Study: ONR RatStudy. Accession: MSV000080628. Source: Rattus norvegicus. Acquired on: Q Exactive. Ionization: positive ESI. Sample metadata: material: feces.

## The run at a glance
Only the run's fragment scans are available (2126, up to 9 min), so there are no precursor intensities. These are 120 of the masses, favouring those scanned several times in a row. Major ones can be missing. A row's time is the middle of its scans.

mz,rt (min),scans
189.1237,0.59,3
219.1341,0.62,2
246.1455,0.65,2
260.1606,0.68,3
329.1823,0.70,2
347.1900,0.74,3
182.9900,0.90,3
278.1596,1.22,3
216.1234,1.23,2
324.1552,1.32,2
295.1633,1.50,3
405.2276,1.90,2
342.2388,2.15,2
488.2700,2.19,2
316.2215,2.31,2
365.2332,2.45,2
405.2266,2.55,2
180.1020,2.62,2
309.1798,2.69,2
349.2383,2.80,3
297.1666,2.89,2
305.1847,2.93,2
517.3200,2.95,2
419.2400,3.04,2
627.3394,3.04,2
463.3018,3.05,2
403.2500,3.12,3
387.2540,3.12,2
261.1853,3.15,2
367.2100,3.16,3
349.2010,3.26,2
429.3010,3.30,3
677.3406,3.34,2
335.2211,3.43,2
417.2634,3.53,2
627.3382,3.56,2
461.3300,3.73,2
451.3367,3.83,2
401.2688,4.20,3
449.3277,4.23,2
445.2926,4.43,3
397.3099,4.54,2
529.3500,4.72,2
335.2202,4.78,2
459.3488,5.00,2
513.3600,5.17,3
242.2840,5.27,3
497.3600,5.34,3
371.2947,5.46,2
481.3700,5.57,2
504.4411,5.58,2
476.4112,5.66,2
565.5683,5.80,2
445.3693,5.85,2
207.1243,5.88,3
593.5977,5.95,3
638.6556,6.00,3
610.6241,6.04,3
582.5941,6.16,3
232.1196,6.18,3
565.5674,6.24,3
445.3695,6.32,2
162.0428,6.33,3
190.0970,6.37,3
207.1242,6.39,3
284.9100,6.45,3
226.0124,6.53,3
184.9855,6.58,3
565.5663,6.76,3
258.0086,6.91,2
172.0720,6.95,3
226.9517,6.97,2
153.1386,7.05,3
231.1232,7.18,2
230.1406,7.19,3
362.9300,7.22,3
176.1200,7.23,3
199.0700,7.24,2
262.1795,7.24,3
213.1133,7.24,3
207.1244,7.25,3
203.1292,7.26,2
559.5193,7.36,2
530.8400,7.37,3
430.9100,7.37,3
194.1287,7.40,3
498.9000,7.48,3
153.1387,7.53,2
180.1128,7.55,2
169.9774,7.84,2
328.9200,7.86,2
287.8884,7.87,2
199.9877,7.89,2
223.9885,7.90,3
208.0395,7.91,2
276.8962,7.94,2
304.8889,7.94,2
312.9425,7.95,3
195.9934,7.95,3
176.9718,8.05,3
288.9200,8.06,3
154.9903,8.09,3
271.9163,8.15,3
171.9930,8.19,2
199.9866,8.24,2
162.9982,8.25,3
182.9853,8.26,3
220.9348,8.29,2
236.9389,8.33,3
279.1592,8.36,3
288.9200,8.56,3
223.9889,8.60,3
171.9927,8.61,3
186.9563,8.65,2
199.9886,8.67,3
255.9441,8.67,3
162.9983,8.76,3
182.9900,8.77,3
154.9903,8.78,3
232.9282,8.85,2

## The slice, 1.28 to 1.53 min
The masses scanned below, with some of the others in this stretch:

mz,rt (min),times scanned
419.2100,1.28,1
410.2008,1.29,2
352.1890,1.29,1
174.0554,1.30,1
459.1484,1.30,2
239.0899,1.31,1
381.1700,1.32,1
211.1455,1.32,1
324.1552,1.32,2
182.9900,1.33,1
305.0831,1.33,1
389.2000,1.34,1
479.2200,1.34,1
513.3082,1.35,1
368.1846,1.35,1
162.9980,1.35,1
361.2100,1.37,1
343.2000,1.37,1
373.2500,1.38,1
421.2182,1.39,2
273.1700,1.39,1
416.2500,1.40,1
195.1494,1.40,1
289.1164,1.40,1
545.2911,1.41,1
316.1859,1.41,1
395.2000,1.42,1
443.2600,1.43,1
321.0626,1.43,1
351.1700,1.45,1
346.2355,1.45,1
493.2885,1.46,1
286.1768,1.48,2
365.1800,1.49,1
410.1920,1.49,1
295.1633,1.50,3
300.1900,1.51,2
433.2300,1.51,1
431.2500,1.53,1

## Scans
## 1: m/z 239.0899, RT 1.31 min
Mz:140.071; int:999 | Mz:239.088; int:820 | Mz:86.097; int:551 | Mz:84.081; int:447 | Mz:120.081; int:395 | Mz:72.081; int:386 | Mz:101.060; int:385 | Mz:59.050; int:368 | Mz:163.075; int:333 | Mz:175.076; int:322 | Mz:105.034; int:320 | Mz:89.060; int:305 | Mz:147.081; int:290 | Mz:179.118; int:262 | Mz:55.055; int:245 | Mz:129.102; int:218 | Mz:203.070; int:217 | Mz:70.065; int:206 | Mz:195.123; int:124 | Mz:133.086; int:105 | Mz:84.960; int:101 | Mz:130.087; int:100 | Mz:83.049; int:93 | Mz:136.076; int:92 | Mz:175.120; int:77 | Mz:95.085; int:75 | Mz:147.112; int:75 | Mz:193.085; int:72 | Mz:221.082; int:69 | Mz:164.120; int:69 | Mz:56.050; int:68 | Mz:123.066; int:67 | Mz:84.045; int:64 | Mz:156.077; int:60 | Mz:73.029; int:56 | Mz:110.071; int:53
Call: Precursor loses 2 H2O to 203.070. Low-mass fragments fit 147.112 C6H15N2O2+, 120.081 C8H10N+, 95.085 C7H11+, 89.060 C4H9O2+, 86.097 C5H12N+, 84.081 C5H10N+, 84.045 C4H6NO+, 73.029 C3H5O2+, 72.081 C4H10N+, 70.065 C4H8N+, 59.050 C3H7O+, 56.050 C3H6N+, 55.055 C4H7+. Commonly read as 120.081 (phenylalanine immonium), 89.060 (polyethylene glycol unit), 86.097 (leucine or isoleucine immonium), though other structures fit. Ranked ion formulas (unconfirmed): C6H16N4O4P+, score 0.30.

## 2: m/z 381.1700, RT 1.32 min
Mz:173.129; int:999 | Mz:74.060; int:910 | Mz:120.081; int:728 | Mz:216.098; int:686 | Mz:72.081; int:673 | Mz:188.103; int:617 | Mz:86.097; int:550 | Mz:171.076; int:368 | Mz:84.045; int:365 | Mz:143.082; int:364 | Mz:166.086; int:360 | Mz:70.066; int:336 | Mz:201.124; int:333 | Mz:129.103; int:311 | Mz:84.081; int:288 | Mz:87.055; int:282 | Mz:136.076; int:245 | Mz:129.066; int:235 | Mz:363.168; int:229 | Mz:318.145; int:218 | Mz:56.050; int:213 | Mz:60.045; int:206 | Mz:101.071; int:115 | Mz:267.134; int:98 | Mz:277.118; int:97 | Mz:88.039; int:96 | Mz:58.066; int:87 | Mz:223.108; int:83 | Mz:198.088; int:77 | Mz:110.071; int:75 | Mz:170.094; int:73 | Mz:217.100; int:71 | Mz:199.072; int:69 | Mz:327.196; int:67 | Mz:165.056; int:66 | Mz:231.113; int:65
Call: Low-mass fragments fit 129.103 C6H13N2O+, 120.081 C8H10N+, 101.071 C4H9N2O+, 88.039 C3H6NO2+, 87.055 C3H7N2O+, 86.097 C5H12N+, 84.081 C5H10N+, 84.045 C4H6NO+, 74.060 C3H8NO+, 72.081 C4H10N+, 70.066 C4H8N+, 60.045 C2H6NO+, 58.066 C3H8N+, 56.050 C3H6N+. Commonly read as 120.081 (phenylalanine immonium), 86.097 (leucine or isoleucine immonium), 84.081 (lysine or pipecolate immonium), though other structures fit.

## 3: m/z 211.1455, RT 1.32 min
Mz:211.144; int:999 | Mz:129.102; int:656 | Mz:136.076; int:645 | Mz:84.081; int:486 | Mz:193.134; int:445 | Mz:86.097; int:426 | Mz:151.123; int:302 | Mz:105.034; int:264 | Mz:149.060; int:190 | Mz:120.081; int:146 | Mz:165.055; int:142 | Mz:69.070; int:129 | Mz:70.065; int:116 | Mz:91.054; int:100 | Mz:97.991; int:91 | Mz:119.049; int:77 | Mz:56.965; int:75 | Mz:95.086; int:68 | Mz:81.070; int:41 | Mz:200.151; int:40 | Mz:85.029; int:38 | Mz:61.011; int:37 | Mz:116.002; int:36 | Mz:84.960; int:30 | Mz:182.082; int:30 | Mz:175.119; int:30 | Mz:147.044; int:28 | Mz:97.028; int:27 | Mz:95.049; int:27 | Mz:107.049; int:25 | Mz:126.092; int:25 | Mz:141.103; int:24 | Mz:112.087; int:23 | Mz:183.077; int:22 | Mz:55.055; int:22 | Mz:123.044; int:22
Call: Best ion formula, uncertain: C11H19N2O2+. Estimated probability 0.70.
Peak formulas, by exact mass: 69.070 C5H9+; 70.065 C4H8N+; 81.070 C6H9+; 84.081 C5H10N+; 85.029 C4H5O2+; 86.097 C5H12N+; 91.054 C7H7+; 95.049 C6H7O+; 95.086 C7H11+; 97.028 C5H5O2+; 105.034 C7H5O+; 119.049 C8H7O+; 120.081 C8H10N+ (C3H9NO2 lost); 129.102 C6H13N2O+ (C5H6O lost); 136.076 C8H10NO+ (C3H9NO lost); 151.123 C9H15N2+ (C2H4O2 lost); 193.134 C11H17N2O+ (H2O lost); 211.144 C11H19N2O2+ (precursor)

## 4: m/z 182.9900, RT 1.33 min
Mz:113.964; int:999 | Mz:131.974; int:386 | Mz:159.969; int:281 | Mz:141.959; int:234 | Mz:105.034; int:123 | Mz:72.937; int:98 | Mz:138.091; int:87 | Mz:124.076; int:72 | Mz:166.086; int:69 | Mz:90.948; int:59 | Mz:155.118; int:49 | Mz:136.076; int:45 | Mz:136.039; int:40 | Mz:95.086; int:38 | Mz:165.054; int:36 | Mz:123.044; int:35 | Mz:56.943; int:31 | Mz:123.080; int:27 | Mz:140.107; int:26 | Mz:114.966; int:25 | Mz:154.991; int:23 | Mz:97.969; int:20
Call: Reads as inorganic or metal-containing ion. Estimated probability 0.80.

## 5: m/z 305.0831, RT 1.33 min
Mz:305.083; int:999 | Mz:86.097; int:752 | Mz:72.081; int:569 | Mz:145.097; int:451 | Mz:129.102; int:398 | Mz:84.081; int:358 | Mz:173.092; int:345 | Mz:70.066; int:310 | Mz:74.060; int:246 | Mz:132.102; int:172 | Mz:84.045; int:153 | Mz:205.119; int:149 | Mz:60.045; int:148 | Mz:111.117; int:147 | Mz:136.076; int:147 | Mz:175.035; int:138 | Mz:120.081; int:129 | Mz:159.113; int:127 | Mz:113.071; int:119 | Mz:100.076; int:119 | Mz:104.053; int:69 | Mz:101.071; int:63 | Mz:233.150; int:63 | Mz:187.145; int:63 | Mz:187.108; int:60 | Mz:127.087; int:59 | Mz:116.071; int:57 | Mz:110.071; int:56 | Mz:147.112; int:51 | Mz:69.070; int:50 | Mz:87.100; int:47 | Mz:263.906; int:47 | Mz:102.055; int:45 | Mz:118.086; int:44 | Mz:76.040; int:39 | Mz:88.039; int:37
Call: Low-mass fragments fit 102.055 C4H8NO2+, 101.071 C4H9N2O+, 86.097 C5H12N+, 84.081 C5H10N+, 84.045 C4H6NO+, 76.040 C2H6NO2+, 74.060 C3H8NO+, 72.081 C4H10N+, 70.066 C4H8N+, 69.070 C5H9+, 60.045 C2H6NO+. Commonly read as 86.097 (leucine or isoleucine immonium), 84.081 (lysine or pipecolate immonium), 84.045 (glutamate or glutamine fragment), though other structures fit. Ranked ion formulas (unconfirmed): C10H18N4O3PS+, score 0.11.

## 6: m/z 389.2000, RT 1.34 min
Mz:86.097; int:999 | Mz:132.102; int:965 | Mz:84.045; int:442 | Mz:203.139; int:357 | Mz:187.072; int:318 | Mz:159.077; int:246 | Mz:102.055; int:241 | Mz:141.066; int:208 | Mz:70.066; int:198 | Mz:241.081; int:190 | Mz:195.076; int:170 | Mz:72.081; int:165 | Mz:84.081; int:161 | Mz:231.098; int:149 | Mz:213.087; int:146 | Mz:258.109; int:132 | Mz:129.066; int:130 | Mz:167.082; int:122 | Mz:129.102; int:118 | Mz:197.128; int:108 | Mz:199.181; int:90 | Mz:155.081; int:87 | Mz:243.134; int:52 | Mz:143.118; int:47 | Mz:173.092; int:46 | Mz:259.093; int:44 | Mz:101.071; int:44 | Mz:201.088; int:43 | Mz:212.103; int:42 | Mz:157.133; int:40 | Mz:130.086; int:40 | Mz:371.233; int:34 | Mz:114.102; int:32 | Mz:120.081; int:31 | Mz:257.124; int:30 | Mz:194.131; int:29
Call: Low-mass fragments fit 141.066 C6H9N2O2+, 102.055 C4H8NO2+, 86.097 C5H12N+, 84.081 C5H10N+, 84.045 C4H6NO+, 72.081 C4H10N+, 70.066 C4H8N+. Commonly read as 86.097 (leucine or isoleucine immonium), 84.081 (lysine or pipecolate immonium), 84.045 (glutamate or glutamine fragment), though other structures fit.

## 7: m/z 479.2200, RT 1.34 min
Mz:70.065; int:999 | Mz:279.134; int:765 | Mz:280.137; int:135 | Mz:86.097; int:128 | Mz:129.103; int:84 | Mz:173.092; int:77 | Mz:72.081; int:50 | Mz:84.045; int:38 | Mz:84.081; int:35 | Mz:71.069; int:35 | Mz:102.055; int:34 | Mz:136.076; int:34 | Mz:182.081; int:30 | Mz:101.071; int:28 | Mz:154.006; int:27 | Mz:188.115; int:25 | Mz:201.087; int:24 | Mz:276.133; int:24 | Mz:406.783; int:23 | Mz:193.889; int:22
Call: Low-mass fragments fit 86.097 C5H12N+, 70.065 C4H8N+. Commonly read as 70.065 (proline immonium), though other structures fit.

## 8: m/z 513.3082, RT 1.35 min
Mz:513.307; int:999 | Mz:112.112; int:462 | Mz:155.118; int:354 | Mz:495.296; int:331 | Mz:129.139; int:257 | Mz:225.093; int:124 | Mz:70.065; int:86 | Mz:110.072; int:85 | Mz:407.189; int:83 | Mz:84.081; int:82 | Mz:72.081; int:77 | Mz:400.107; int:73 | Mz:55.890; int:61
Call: Precursor loses H2O to 495.296. Low-mass fragments fit 129.139 C7H17N2+, 112.112 C7H14N+, 84.081 C5H10N+, 72.081 C4H10N+, 70.065 C4H8N+. Commonly read as 84.081 (lysine or pipecolate immonium), 70.065 (proline immonium), though other structures fit. Ranked ion formulas (unconfirmed): C28H41N4O5+, score 0.20.

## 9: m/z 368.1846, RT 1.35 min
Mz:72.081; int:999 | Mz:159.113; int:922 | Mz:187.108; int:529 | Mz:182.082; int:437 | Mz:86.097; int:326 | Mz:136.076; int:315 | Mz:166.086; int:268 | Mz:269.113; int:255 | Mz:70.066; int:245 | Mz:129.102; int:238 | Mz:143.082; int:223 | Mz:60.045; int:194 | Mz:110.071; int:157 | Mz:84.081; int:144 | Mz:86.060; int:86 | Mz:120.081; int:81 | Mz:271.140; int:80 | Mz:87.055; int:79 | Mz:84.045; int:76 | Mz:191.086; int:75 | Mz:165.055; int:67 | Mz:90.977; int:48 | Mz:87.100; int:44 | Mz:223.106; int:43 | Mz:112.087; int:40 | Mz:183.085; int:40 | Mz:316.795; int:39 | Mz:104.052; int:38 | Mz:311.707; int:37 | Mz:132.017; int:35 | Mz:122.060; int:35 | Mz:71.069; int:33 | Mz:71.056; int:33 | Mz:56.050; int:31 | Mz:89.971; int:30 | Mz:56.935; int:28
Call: Low-mass fragments fit 120.081 C8H10N+, 87.055 C3H7N2O+, 86.097 C5H12N+, 86.060 C4H8NO+, 84.081 C5H10N+, 84.045 C4H6NO+, 72.081 C4H10N+, 70.066 C4H8N+, 60.045 C2H6NO+. Commonly read as 86.097 (leucine or isoleucine immonium), 70.066 (proline immonium), though other structures fit.

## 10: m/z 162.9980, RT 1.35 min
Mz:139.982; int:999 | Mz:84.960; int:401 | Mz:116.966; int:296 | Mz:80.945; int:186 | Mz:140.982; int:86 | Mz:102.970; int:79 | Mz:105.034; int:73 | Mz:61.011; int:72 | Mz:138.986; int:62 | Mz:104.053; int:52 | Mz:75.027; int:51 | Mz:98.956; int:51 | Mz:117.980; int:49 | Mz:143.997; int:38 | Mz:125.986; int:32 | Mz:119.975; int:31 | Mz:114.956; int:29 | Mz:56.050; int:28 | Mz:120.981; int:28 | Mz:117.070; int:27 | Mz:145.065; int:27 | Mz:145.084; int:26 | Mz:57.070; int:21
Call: Reads as inorganic or metal-containing ion. Estimated probability 0.80.

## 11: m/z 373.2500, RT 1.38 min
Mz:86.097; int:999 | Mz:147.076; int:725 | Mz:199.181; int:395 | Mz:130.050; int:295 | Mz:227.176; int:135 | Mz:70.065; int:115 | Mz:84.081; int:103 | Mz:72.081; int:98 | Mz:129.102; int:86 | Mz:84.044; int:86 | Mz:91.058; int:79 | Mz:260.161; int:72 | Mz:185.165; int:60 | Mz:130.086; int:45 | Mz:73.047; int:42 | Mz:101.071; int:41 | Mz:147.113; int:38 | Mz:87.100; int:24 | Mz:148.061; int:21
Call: Low-mass fragments fit 147.076 C5H11N2O3+, 130.050 C5H8NO3+, 86.097 C5H12N+, 84.081 C5H10N+, 84.044 C4H6NO+, 72.081 C4H10N+, 70.065 C4H8N+. Commonly read as 86.097 (leucine or isoleucine immonium), though other structures fit. Ranked ion formulas (unconfirmed): C22H33N2O3+, score 0.11.

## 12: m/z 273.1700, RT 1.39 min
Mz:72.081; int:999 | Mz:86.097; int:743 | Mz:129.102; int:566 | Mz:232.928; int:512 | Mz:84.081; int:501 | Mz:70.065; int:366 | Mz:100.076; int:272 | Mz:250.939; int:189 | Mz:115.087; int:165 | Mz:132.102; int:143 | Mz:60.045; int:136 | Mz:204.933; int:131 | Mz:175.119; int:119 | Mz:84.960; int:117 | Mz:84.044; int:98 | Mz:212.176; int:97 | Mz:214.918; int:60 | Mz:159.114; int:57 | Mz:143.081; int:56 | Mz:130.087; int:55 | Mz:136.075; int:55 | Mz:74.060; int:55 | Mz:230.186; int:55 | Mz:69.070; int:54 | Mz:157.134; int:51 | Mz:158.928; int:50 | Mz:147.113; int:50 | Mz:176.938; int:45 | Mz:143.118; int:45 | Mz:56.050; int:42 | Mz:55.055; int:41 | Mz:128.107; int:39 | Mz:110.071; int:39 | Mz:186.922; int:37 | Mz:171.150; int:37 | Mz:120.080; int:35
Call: Low-mass fragments fit 115.087 C5H11N2O+, 86.097 C5H12N+, 84.081 C5H10N+, 84.044 C4H6NO+, 74.060 C3H8NO+, 72.081 C4H10N+, 70.065 C4H8N+, 69.070 C5H9+, 60.045 C2H6NO+. Commonly read as 86.097 (leucine or isoleucine immonium), 84.081 (lysine or pipecolate immonium), 70.065 (proline immonium), though other structures fit.

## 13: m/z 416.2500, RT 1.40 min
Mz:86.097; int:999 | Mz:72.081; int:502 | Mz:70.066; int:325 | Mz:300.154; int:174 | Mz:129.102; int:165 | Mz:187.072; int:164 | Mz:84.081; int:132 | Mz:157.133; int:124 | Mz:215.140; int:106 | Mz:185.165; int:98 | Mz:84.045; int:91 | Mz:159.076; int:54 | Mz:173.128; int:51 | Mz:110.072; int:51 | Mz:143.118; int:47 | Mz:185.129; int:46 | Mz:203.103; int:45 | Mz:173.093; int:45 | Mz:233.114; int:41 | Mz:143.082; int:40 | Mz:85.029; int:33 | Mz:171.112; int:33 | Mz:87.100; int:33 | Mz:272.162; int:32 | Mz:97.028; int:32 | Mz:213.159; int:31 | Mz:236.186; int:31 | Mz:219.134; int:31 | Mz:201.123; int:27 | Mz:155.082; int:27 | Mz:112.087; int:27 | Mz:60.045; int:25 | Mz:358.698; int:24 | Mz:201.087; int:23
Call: Best ion formula, uncertain: C18H34N5O6+. Estimated probability 0.66.
Peak formulas, by exact mass: 70.066 C4H8N+; 72.081 C4H10N+; 84.045 C4H6NO+; 84.081 C5H10N+; 86.097 C5H12N+; 110.072 C5H8N3+; 129.102 C6H13N2O+; 143.118 C7H15N2O+; 157.133 C8H17N2O+; 159.076 C6H11N2O3+; 173.093 C7H13N2O3+; 173.128 C8H17N2O2+; 185.129 C9H17N2O2+; 185.165 C10H21N2O+; 187.072 C7H11N2O4+; 203.103 C8H15N2O4+; 215.140 C10H19N2O3+; 233.114 C9H17N2O5+; 300.154 C13H22N3O5+

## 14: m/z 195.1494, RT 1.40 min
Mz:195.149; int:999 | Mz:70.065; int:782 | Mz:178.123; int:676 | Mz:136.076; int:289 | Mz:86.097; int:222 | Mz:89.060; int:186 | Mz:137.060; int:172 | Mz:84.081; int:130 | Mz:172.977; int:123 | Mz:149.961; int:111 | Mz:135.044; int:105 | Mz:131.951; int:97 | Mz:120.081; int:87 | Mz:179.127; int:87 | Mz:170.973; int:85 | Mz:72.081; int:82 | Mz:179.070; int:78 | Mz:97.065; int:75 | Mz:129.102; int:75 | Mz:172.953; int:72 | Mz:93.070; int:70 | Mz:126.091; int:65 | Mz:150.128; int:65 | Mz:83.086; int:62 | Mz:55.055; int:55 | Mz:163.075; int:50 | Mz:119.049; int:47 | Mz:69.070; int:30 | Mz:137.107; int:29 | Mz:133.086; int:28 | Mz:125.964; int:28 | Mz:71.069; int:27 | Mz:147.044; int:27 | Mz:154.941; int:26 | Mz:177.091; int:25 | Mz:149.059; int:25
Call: Likely formula C11H15NO ([M+NH4]+, ion C11H19N2O+). A better scan would help confirm this. Estimated probability 0.81.
Peak formulas, by exact mass: 55.055 C4H7+; 70.065 C4H8N+; 72.081 C4H10N+; 83.086 C6H11+; 84.081 C5H10N+; 86.097 C5H12N+; 93.070 C7H9+; 97.065 C6H9O+ (C5H10N2 lost); 120.081 C8H10N+ (C3H9NO lost); 126.091 C7H12NO+ (C4H7N lost); 129.102 C6H13N2O+ (C5H6 lost); 136.076 C8H10NO+ (C3H9N lost); 150.128 C10H16N+ (CH3NO lost); 178.123 C11H16NO+ (NH3 lost); 195.149 C11H19N2O+ (precursor)

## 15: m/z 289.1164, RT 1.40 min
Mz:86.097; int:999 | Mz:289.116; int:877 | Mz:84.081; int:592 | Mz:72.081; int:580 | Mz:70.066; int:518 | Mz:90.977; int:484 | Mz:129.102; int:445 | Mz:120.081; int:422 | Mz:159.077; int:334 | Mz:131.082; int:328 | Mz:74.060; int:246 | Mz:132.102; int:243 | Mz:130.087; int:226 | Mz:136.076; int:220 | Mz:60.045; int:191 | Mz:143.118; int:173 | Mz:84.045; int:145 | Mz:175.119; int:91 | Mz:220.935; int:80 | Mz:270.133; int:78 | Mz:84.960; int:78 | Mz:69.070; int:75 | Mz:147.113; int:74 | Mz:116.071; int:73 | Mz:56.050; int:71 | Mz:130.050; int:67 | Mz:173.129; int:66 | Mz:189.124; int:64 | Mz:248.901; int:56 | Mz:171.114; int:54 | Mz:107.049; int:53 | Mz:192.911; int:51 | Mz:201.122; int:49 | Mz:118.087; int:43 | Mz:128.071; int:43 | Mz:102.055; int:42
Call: Low-mass fragments fit 131.082 C5H11N2O2+, 130.050 C5H8NO3+, 120.081 C8H10N+, 116.071 C5H10NO2+, 86.097 C5H12N+, 84.081 C5H10N+, 84.045 C4H6NO+, 74.060 C3H8NO+, 72.081 C4H10N+, 70.066 C4H8N+, 69.070 C5H9+, 60.045 C2H6NO+, 56.050 C3H6N+. Commonly read as 120.081 (phenylalanine immonium), 86.097 (leucine or isoleucine immonium), 84.081 (lysine or pipecolate immonium), though other structures fit.

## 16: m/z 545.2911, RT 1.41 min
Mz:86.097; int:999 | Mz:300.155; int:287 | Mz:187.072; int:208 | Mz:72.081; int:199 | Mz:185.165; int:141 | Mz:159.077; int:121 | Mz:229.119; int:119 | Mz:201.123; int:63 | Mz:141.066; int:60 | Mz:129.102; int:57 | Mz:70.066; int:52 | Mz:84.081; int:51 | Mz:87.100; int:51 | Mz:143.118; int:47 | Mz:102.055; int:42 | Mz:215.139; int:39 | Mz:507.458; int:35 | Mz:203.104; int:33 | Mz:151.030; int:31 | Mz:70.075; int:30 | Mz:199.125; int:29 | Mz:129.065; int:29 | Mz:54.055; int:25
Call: Low-mass fragments fit 86.097 C5H12N+, 84.081 C5H10N+, 72.081 C4H10N+, 70.066 C4H8N+. Commonly read as 86.097 (leucine or isoleucine immonium), though other structures fit.

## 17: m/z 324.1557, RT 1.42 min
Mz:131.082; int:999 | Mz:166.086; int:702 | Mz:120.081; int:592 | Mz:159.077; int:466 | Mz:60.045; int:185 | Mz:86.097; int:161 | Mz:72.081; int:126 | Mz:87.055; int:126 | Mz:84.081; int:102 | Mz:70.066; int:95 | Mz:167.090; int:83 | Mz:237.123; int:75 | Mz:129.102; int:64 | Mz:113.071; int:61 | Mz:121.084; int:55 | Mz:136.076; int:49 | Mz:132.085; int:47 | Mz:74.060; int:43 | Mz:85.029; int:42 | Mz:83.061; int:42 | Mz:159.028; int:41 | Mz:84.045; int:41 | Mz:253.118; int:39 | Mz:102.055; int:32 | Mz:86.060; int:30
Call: Likely Ala-Ser-Phe, CC(N)C(=O)NC(CO)C(=O)NC(Cc1ccccc1)C(=O)O or a close isomer (C15H21N3O5, [M+H]+). Estimated probability 0.75. Likely class: Polypeptides.
Peak formulas, by exact mass: 60.045 C2H6NO+; 70.066 C4H8N+; 72.081 C4H10N+; 74.060 C3H8NO+; 83.061 C4H7N2+; 84.045 C4H6NO+; 84.081 C5H10N+; 85.029 C4H5O2+; 86.097 C5H12N+; 87.055 C3H7N2O+; 113.071 C5H9N2O+; 120.081 C8H10N+; 129.102 C6H13N2O+; 131.082 C5H11N2O2+; 136.076 C8H10NO+; 159.077 C6H11N2O3+; 166.086 C9H12NO2+; 237.123 C12H17N2O3+ (C3H5NO2 lost)

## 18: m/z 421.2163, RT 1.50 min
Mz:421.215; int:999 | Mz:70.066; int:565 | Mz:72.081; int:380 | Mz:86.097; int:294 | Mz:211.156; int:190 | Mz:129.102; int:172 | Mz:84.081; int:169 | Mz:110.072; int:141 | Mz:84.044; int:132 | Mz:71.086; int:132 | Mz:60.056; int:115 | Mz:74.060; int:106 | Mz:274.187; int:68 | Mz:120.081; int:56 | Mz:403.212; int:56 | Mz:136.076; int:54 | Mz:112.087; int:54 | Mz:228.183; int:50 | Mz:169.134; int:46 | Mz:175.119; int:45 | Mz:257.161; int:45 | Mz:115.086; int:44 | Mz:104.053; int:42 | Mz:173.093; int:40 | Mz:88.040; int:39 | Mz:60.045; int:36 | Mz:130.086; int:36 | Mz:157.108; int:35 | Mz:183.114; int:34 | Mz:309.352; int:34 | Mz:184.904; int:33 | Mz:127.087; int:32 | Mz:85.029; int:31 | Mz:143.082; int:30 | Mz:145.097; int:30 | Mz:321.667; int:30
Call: Low-mass fragments fit 169.134 C9H17N2O+, 157.108 C6H13N4O+, 120.081 C8H10N+, 115.086 C5H11N2O+, 88.040 C3H6NO2+, 86.097 C5H12N+, 85.029 C4H5O2+, 84.081 C5H10N+, 84.044 C4H6NO+, 74.060 C3H8NO+, 72.081 C4H10N+, 71.086 C5H11+, 70.066 C4H8N+, 60.045 C2H6NO+. Commonly read as 86.097 (leucine or isoleucine immonium), 84.081 (lysine or pipecolate immonium), 84.044 (glutamate or glutamine fragment), though other structures fit.

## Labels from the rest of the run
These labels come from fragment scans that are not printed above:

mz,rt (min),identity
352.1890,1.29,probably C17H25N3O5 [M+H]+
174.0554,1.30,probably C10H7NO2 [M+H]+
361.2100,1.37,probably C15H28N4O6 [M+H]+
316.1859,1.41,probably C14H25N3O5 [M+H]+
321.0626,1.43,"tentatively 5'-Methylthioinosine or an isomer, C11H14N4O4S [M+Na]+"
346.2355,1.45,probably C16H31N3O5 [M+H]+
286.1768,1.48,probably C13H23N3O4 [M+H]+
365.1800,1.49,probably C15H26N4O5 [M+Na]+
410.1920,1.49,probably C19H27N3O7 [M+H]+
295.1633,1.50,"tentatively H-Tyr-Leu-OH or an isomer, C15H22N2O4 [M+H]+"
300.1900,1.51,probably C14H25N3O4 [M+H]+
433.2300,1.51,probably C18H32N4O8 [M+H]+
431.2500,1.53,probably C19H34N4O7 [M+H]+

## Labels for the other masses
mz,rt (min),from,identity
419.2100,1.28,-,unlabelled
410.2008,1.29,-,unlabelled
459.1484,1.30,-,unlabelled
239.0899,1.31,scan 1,unlabelled
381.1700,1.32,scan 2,unlabelled
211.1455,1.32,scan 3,tentatively C11H19N2O2+
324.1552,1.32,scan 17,"likely Ala-Ser-Phe or an isomer, C15H21N3O5 [M+H]+"
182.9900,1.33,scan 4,probably an inorganic or metal-containing ion
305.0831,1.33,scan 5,unlabelled
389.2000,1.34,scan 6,unlabelled
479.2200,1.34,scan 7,unlabelled
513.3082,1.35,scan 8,unlabelled
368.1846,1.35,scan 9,unlabelled
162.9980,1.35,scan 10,probably an inorganic or metal-containing ion
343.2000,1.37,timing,probably [M+H-H2O]+ of the molecule that gives 361.2100 (C15H28N4O6)
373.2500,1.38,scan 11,unlabelled
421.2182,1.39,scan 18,unlabelled
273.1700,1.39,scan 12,unlabelled
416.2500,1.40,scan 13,tentatively C18H34N5O6+
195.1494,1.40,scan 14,probably C11H15NO [M+NH4]+
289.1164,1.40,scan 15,unlabelled
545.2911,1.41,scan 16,unlabelled
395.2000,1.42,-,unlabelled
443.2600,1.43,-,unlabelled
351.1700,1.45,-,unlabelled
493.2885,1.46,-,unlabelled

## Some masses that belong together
- At 1.37 min, 2 masses probably come from one molecule, C15H28N4O6: 361.2100 [M+H]+ and 343.2000 [M+H-H2O]+.